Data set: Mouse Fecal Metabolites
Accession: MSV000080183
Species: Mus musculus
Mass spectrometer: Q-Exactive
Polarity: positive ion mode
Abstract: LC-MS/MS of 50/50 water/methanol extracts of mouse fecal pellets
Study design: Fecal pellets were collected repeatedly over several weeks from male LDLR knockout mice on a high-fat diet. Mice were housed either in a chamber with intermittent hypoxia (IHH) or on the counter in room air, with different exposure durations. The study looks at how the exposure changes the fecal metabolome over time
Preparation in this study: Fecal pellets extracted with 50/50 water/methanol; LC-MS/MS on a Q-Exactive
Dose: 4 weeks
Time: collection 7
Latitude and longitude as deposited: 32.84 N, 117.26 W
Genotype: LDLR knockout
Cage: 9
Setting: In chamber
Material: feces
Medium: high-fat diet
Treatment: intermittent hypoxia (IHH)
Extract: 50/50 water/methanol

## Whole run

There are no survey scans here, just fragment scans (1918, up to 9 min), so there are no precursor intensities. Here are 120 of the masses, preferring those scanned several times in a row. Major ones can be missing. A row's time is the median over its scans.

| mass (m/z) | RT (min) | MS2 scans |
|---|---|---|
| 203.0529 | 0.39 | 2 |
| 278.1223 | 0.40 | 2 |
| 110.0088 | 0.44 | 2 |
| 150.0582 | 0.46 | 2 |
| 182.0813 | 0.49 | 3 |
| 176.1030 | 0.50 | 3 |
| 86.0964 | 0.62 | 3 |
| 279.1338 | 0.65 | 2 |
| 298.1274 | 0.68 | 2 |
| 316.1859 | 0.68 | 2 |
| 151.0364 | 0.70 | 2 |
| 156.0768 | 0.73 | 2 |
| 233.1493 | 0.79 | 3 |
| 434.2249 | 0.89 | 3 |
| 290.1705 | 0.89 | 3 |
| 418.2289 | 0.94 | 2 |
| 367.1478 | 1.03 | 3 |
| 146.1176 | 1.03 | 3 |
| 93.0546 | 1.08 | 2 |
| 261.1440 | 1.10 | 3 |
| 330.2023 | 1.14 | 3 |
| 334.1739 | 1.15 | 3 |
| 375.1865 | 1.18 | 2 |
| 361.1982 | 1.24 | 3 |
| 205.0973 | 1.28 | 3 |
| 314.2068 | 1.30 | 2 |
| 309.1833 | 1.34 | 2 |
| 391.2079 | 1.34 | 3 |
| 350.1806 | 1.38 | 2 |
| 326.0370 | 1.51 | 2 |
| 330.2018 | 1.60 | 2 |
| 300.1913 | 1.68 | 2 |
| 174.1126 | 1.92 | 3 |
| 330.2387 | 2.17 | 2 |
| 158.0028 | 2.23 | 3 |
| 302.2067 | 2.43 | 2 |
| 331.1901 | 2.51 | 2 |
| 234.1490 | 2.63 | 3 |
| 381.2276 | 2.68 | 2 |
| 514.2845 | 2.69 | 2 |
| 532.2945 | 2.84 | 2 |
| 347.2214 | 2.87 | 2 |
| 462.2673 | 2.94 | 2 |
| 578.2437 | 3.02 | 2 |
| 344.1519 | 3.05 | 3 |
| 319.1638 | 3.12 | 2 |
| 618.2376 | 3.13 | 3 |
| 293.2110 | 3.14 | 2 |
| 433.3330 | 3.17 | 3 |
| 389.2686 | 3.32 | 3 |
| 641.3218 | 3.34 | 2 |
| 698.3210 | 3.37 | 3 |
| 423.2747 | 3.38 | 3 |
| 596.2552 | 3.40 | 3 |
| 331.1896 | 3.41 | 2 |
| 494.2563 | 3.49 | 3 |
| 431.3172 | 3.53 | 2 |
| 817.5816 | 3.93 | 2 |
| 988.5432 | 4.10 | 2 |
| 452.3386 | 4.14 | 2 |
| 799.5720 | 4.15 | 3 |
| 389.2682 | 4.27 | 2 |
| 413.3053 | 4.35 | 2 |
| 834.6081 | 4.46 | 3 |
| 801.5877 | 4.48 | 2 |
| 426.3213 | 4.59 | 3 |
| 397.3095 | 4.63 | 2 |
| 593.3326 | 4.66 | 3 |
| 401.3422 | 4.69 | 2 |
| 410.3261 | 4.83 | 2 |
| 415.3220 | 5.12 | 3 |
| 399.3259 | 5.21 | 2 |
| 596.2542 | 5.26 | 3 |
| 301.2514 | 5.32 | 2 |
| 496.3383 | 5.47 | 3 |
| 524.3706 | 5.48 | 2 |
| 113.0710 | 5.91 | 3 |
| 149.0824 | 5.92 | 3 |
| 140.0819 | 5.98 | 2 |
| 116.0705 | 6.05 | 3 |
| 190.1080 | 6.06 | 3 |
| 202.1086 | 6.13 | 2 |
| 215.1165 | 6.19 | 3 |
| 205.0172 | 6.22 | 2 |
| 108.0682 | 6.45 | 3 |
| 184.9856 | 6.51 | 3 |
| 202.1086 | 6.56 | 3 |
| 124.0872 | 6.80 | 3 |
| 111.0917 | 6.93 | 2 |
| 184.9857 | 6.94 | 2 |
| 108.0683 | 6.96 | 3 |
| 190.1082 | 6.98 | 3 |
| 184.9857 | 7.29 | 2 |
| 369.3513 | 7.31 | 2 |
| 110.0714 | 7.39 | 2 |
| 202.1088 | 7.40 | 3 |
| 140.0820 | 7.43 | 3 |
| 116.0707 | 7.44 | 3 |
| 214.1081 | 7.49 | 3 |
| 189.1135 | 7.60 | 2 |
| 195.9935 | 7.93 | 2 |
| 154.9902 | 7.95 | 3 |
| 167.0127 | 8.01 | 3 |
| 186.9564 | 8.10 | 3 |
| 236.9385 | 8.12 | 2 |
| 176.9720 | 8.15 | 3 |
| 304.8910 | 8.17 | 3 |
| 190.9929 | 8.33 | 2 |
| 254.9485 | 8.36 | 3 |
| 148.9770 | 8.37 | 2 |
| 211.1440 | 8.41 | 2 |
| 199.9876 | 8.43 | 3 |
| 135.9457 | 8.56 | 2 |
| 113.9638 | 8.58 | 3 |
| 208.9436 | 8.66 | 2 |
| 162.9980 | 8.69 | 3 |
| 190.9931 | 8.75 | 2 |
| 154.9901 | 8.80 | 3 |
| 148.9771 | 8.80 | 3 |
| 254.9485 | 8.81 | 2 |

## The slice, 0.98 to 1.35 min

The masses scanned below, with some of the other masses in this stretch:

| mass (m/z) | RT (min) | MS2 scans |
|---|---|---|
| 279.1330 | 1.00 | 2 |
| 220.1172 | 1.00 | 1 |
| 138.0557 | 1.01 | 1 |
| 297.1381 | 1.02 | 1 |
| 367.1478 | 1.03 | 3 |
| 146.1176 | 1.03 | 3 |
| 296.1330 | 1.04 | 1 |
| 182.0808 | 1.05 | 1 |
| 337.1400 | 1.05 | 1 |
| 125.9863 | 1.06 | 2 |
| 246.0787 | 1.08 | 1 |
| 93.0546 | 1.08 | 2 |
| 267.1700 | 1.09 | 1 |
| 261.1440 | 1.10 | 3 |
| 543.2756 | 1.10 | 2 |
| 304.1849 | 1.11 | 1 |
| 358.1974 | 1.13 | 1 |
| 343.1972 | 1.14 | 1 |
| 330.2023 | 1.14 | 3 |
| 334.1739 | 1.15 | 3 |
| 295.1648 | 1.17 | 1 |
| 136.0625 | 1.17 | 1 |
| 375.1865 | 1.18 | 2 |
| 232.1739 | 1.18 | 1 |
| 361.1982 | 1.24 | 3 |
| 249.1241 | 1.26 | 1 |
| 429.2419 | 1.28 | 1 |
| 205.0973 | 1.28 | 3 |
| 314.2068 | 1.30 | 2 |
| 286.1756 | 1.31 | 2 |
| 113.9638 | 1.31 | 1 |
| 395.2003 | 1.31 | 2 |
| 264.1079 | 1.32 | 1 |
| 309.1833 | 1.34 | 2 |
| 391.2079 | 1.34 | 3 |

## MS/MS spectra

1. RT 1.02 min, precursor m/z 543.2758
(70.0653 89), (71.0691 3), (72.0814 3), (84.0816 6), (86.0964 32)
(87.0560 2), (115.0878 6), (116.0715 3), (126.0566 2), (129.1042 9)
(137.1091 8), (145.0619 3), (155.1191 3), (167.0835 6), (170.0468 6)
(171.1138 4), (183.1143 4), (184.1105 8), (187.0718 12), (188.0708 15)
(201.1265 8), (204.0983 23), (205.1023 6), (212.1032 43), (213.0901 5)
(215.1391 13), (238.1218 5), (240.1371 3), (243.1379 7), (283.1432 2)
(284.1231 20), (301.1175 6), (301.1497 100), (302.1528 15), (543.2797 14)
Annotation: Likely formula C23H38N6O9 ([M+H]+, ion C23H39N6O9+). (p = 0.90).
Assigned peaks:
  70.0653 C4H8N+
  84.0816 C5H10N+
  86.0964 C5H12N+
  115.0878 C5H11N2O+
  171.1138 C8H15N2O2+
  188.0708 C11H10NO2+
  201.1265 C14H17O+
  204.0983 C7H14N3O4+
  212.1032 C9H14N3O3+
  213.0901 C14H13O2+
  215.1391 C10H19N2O3+
  238.1218 C16H16NO+
  243.1379 C16H19O2+
  284.1231 C12H18N3O5+
  543.2797 C23H39N6O9+ precursor

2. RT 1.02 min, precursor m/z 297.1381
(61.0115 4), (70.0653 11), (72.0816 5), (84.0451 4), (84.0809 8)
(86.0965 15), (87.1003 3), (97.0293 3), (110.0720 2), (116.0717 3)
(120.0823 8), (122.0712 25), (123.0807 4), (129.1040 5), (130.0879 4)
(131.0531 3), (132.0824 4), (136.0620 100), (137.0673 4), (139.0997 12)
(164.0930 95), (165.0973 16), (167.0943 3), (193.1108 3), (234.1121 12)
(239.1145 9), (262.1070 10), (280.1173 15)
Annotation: Tentatively N6,N6-Dimethyladenosine, CN(C)c1ncnc2c1ncn2C1OC(CO)C(O)C1O or a related isomer (C12H17N5O4, [M+H]+). What was isolated is the M+1 isotope of that ion. (p = 0.55)

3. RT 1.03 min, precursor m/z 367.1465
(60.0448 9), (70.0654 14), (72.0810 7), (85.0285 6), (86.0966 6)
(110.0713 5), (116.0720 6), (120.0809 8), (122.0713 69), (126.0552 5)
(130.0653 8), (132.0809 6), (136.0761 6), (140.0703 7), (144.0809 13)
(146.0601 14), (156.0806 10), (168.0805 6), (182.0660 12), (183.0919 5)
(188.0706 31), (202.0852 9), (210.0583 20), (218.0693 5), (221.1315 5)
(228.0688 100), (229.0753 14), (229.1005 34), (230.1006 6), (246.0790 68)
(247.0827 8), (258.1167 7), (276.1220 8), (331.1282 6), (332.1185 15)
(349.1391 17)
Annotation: Probably not a sample metabolite as such: calcium adduct ion, CaC17H29NO3S+. (p = 0.52)

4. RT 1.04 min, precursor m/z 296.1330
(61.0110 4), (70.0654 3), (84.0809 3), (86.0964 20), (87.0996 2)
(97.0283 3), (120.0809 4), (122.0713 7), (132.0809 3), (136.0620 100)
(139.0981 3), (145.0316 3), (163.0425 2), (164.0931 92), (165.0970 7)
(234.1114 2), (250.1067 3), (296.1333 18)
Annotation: Tentatively N6,N6-Dimethyladenosine, CN(C)c1ncnc2c1ncn2C1OC(CO)C(O)C1O or a related isomer (C12H17N5O4, [M+H]+). (p = 0.64). Likely class: Purine nucleosides.
Assigned peaks:
  86.0964 C5H12N+
  122.0713 C6H8N3+
  136.0620 C5H6N5+
  164.0931 C7H10N5+
  296.1333 C12H18N5O4+ precursor

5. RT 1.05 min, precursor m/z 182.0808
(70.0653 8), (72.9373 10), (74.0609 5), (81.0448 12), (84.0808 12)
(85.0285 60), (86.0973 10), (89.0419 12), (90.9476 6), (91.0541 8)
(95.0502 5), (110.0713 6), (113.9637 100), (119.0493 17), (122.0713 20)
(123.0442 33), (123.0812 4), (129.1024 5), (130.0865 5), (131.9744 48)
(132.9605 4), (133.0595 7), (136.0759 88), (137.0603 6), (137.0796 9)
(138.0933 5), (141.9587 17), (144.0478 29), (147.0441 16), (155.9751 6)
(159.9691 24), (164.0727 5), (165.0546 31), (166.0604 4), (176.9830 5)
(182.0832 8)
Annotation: Likely formula C9H11NO3 ([M+H]+, ion C9H12NO3+).

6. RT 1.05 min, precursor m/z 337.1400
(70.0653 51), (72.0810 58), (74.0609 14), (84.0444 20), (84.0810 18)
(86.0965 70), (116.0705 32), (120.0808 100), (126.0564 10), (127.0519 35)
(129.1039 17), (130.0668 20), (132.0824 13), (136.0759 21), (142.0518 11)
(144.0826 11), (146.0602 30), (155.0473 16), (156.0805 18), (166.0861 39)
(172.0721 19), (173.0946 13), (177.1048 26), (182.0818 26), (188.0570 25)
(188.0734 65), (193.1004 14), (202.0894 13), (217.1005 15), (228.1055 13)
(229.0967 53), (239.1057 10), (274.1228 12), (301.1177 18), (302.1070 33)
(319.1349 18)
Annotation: Likely formula C16H20N2O6 ([M+H]+, ion C16H21N2O6+). This scan alone may not settle the call. (p = 0.85).
Assigned peaks:
  70.0653 C4H8N+
  72.0810 C4H10N+
  74.0609 C3H8NO+
  84.0444 C4H6NO+
  84.0810 C5H10N+
  86.0965 C5H12N+
  116.0705 C5H10NO2+
  120.0808 C8H10N+
  136.0759 C8H10NO+
  146.0602 C9H8NO+
  156.0805 C11H10N+
  166.0861 C9H12NO2+
  182.0818 C9H12NO3+
  193.1004 C15H13+
  229.0967 C13H13N2O2+
  301.1177 C16H17N2O4+ loss of 2 H2O

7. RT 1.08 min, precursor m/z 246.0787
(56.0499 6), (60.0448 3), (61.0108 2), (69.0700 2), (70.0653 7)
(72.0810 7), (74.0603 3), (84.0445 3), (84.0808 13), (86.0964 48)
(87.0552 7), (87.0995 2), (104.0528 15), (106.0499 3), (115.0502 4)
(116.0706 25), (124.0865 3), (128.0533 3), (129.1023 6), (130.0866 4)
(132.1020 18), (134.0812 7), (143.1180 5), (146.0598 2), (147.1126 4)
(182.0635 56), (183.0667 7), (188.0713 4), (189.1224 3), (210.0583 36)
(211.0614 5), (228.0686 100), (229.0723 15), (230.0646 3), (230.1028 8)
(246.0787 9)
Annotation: Tentative composition C10H16NO4S+. (p = 0.54).
Assigned peaks:
  56.0499 C3H6N+
  70.0653 C4H8N+
  72.0810 C4H10N+
  84.0808 C5H10N+
  86.0964 C5H12N+
  104.0528 C4H10NS+
  116.0706 C5H10NO2+
  132.1020 C6H14NO2+
  134.0812 C5H12NO3+
  182.0635 C9H12NOS+ loss of CH2O2 + H2O
  210.0583 C10H12NO2S+ loss of 2 H2O
  228.0686 C10H14NO3S+ loss of H2O
  246.0787 C10H16NO4S+ precursor

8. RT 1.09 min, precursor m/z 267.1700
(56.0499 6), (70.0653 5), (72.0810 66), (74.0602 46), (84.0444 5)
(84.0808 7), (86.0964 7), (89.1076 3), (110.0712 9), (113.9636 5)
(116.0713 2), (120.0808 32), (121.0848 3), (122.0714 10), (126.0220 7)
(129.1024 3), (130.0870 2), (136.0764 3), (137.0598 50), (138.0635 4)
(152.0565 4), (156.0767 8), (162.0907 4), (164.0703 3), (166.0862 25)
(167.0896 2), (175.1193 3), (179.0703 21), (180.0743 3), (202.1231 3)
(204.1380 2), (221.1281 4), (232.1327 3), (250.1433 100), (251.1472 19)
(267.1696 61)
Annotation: Tentatively COc1cc(CCC(=O)NCCCCN)ccc1O (C14H22N2O3, [M+H]+). (p = 0.51). Likely class: Phenols.
Ranked candidates for C14H22N2O3 [M+H]+:
  COc1cc(CCC(=O)NCCCCN)ccc1O, p=51%
  COc1ccc(CCC(=O)NCCCCN)cc1O (in silico), p=4%
  something else, p=45%
Assigned peaks:
  56.0499 C3H6N+
  70.0653 C4H8N+
  72.0810 C4H10N+
  74.0602 C3H8NO+
  84.0444 C4H6NO+
  84.0808 C5H10N+
  86.0964 C5H12N+
  120.0808 C8H10N+
  137.0598 C8H9O2+
  162.0907 C10H12NO+
  166.0862 C9H12NO2+
  179.0703 C10H11O3+ loss of C4H12N2
  250.1433 C14H20NO3+ loss of NH3
  267.1696 C14H23N2O3+ precursor

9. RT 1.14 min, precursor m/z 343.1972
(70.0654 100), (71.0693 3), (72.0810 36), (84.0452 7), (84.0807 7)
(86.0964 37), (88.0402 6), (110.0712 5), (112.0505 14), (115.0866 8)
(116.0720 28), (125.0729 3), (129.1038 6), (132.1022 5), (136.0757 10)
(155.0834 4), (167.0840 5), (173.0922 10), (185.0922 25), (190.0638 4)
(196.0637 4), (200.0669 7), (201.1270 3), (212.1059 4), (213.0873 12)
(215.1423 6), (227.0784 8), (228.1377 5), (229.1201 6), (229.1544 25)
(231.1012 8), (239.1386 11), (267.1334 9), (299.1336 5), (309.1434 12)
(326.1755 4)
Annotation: Likely formula C15H26N4O5 ([M+H]+, ion C15H27N4O5+). (p = 0.90). Likely class: Polypeptides. This scan alone may not settle the call.
Assigned peaks:
  70.0654 C4H8N+
  72.0810 C4H10N+
  84.0452 C4H6NO+
  84.0807 C5H10N+
  86.0964 C5H12N+
  88.0402 C3H6NO2+
  110.0712 C5H8N3+
  112.0505 C4H6N3O+
  115.0866 C5H11N2O+
  132.1022 C6H14NO2+
  136.0757 C8H10NO+
  173.0922 C7H13N2O3+
  185.0922 C8H13N2O3+
  200.0669 C7H10N3O4+
  213.0873 C9H13N2O4+
  227.0784 C8H11N4O4+
  229.1544 C11H21N2O3+
  239.1386 C12H19N2O3+
  267.1334 C13H19N2O4+ loss of C2H8N2O
  299.1336 C12H19N4O5+ loss of C3H8

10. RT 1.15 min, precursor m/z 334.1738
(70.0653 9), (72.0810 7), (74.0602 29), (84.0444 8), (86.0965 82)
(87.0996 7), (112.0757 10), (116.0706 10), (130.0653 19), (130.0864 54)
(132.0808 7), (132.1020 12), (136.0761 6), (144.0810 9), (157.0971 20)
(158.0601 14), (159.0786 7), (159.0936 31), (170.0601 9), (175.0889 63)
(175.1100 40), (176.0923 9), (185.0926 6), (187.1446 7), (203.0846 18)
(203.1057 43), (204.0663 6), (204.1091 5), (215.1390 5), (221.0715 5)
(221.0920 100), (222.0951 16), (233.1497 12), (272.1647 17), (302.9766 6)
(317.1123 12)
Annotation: Likely formula C17H23N3O4 ([M+H]+, ion C17H24N3O4+). This scan alone may not settle the call. (p = 0.71).
Ranked candidates for C17H23N3O4 [M+H]+:
  CC(C)CC(NC(=O)C(N)CC1C(=O)Nc2ccccc21)C(=O)O, p=9%
  CC(C)CC(N)C(=O)NC(CC1C(=O)Nc2ccccc21)C(=O)O (in silico), p=5%
  something else, p=86%
Assigned peaks:
  70.0653 C4H8N+
  72.0810 C4H10N+
  74.0602 C3H8NO+
  84.0444 C4H6NO+
  86.0965 C5H12N+
  112.0757 C6H10NO+
  116.0706 C5H10NO2+
  130.0653 C9H8N+
  130.0864 C6H12NO2+
  132.0808 C9H10N+
  132.1020 C6H14NO2+
  136.0761 C8H10NO+
  144.0810 C10H10N+
  157.0971 C7H13N2O2+
  158.0601 C10H8NO+
  170.0601 C11H8NO+
  185.0926 C8H13N2O3+
  187.1446 C9H19N2O2+
  203.0846 C16H11+
  203.1057 C13H15O2+
  204.0663 C11H10NO3+
  215.1390 C10H19N2O3+
  221.0715 C14H9N2O+
  221.0920 C11H13N2O3+

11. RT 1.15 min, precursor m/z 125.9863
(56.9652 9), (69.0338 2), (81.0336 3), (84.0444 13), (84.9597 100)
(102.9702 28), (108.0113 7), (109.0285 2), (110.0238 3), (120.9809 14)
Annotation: Probably not a sample metabolite as such: calcium adduct ion, CaC3H4NO2+. (p = 0.65)

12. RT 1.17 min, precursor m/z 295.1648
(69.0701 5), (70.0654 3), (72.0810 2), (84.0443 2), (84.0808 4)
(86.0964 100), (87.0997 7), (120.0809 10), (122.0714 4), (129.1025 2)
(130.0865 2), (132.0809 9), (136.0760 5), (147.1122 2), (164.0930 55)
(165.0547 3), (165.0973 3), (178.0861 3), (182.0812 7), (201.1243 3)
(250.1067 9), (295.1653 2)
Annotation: Likely formula C15H22N2O4 ([M+H]+, ion C15H23N2O4+). (p = 0.97). Likely class: Carboxylic acids and derivatives.
Ranked candidates for C15H22N2O4 [M+H]+:
  Ile-Tyr, CCC(C)C(N)C(=O)NC(Cc1ccc(O)cc1)C(=O)O, p=27%
  H-Leu-Tyr-OH, CC(C)CC(N)C(=O)NC(Cc1ccc(O)cc1)C(=O)O, p=11%
  something else, p=62%
Assigned peaks:
  69.0701 C5H9+
  86.0964 C5H12N+
  120.0809 C8H10N+
  132.0809 C9H10N+
  136.0760 C8H10NO+
  164.0930 C6H14NO4+
  182.0812 C9H12NO3+
  250.1067 C13H16NO4+ loss of C2H7N
  295.1653 C15H23N2O4+ precursor

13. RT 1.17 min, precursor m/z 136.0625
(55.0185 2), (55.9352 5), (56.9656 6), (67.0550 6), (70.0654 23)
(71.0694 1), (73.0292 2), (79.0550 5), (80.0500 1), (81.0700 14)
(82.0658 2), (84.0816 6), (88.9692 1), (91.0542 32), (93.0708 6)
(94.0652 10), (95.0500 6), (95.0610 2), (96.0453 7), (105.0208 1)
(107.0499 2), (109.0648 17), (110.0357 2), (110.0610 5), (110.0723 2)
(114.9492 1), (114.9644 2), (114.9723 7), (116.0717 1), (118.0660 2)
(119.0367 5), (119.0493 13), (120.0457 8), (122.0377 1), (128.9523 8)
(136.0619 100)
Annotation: Tentative composition C5H6N5+. This scan alone may not settle the call. Much of the strong signal is not assigned to this ion.

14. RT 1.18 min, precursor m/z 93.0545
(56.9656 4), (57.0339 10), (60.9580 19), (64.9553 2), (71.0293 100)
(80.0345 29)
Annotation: Composition C3H9O3+; not identified further. Much of the strong signal is not assigned to this ion.

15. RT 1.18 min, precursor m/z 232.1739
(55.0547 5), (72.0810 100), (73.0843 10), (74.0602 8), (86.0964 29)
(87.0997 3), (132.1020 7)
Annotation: Tentatively H-Ile-Val-OH, CCC(C)C(N)C(=O)NC(C(=O)O)C(C)C or a related isomer (C11H22N2O3, [M+H]+). (p = 0.61) Likely class: Carboxylic acids and derivatives. What was isolated is the M+1 isotope of that ion.

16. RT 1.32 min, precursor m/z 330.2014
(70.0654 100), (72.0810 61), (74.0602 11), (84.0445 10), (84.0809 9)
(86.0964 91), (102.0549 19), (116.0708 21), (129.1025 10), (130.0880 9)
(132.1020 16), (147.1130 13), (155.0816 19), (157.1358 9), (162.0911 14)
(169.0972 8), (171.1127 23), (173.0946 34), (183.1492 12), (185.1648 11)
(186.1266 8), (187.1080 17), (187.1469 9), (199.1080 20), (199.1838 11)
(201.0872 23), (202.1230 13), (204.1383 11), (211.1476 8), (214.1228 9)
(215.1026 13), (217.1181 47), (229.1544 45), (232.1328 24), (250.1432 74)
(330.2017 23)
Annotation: Likely formula C15H27N3O5 ([M+H]+, ion C15H28N3O5+). This scan alone may not settle the call. (p = 0.80).
Assigned peaks:
  70.0654 C4H8N+
  72.0810 C4H10N+
  74.0602 C3H8NO+
  84.0445 C4H6NO+
  84.0809 C5H10N+
  86.0964 C5H12N+
  102.0549 C4H8NO2+
  116.0708 C5H10NO2+
  129.1025 C6H13N2O+
  132.1020 C6H14NO2+
  147.1130 C6H15N2O2+
  155.0816 C7H11N2O2+
  162.0911 C10H12NO+
  169.0972 C8H13N2O2+
  171.1127 C8H15N2O2+
  183.1492 C10H19N2O+
  185.1648 C10H21N2O+
  186.1266 C13H16N+
  187.1080 C8H15N2O3+
  187.1469 C14H19+
  199.1080 C9H15N2O3+
  201.0872 C8H13N2O4+
  202.1230 C13H16NO+
  204.1383 C13H18NO+
  214.1228 C14H16NO+
  215.1026 C9H15N2O4+
  217.1181 C9H17N2O4+
  229.1544 C11H21N2O3+
  232.1328 C14H18NO2+
  250.1432 C14H20NO3+
  330.2017 C15H28N3O5+ precursor

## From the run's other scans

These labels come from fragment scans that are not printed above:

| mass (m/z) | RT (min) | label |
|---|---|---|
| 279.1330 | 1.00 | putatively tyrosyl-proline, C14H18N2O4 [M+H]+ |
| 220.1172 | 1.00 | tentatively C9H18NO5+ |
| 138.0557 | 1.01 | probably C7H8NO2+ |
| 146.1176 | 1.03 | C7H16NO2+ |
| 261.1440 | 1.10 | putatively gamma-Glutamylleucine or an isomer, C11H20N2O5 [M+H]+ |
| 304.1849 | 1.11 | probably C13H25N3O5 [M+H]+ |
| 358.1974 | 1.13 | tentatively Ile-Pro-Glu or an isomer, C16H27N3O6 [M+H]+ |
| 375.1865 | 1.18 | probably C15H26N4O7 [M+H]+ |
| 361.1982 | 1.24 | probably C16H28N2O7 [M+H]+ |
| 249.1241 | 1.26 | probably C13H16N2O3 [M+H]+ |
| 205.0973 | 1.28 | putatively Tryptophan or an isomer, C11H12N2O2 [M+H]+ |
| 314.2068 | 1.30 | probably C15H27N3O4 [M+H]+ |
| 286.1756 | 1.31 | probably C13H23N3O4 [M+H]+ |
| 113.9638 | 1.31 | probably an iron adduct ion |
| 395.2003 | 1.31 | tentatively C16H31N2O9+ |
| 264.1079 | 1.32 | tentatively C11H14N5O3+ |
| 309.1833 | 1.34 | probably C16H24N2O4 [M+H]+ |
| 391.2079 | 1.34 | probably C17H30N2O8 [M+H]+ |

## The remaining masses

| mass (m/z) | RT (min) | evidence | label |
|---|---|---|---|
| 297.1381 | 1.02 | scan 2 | perhaps an isotope peak of C12H18N5O4+ |
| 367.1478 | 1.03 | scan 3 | probably a calcium adduct ion |
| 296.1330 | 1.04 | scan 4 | tentatively N6,N6-Dimethyladenosine or an isomer, C12H17N5O4 [M+H]+ |
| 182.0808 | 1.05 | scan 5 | probably C9H11NO3 [M+H]+ |
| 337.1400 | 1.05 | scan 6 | probably C16H20N2O6 [M+H]+ |
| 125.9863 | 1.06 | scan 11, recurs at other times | probably a calcium adduct ion (perhaps background, or a peak's tail) |
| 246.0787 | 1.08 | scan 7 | tentatively C10H16NO4S+ |
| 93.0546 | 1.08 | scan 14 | probably C3H9O3+ (the spectrum may be mixed) |
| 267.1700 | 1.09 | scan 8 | tentatively COc1cc(CCC(=O)NCCCCN)ccc1O, C14H22N2O3 [M+H]+ |
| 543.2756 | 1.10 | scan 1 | probably C23H38N6O9 [M+H]+ |
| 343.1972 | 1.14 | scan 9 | probably C15H26N4O5 [M+H]+ |
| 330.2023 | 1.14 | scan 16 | probably C15H27N3O5 [M+H]+ |
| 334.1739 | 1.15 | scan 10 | probably C17H23N3O4 [M+H]+ |
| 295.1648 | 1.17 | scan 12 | probably C15H22N2O4 [M+H]+ |
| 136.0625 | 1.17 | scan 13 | tentatively C5H6N5+ (the spectrum may be mixed) |
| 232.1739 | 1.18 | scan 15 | perhaps an isotope peak of C11H23N2O3+ |
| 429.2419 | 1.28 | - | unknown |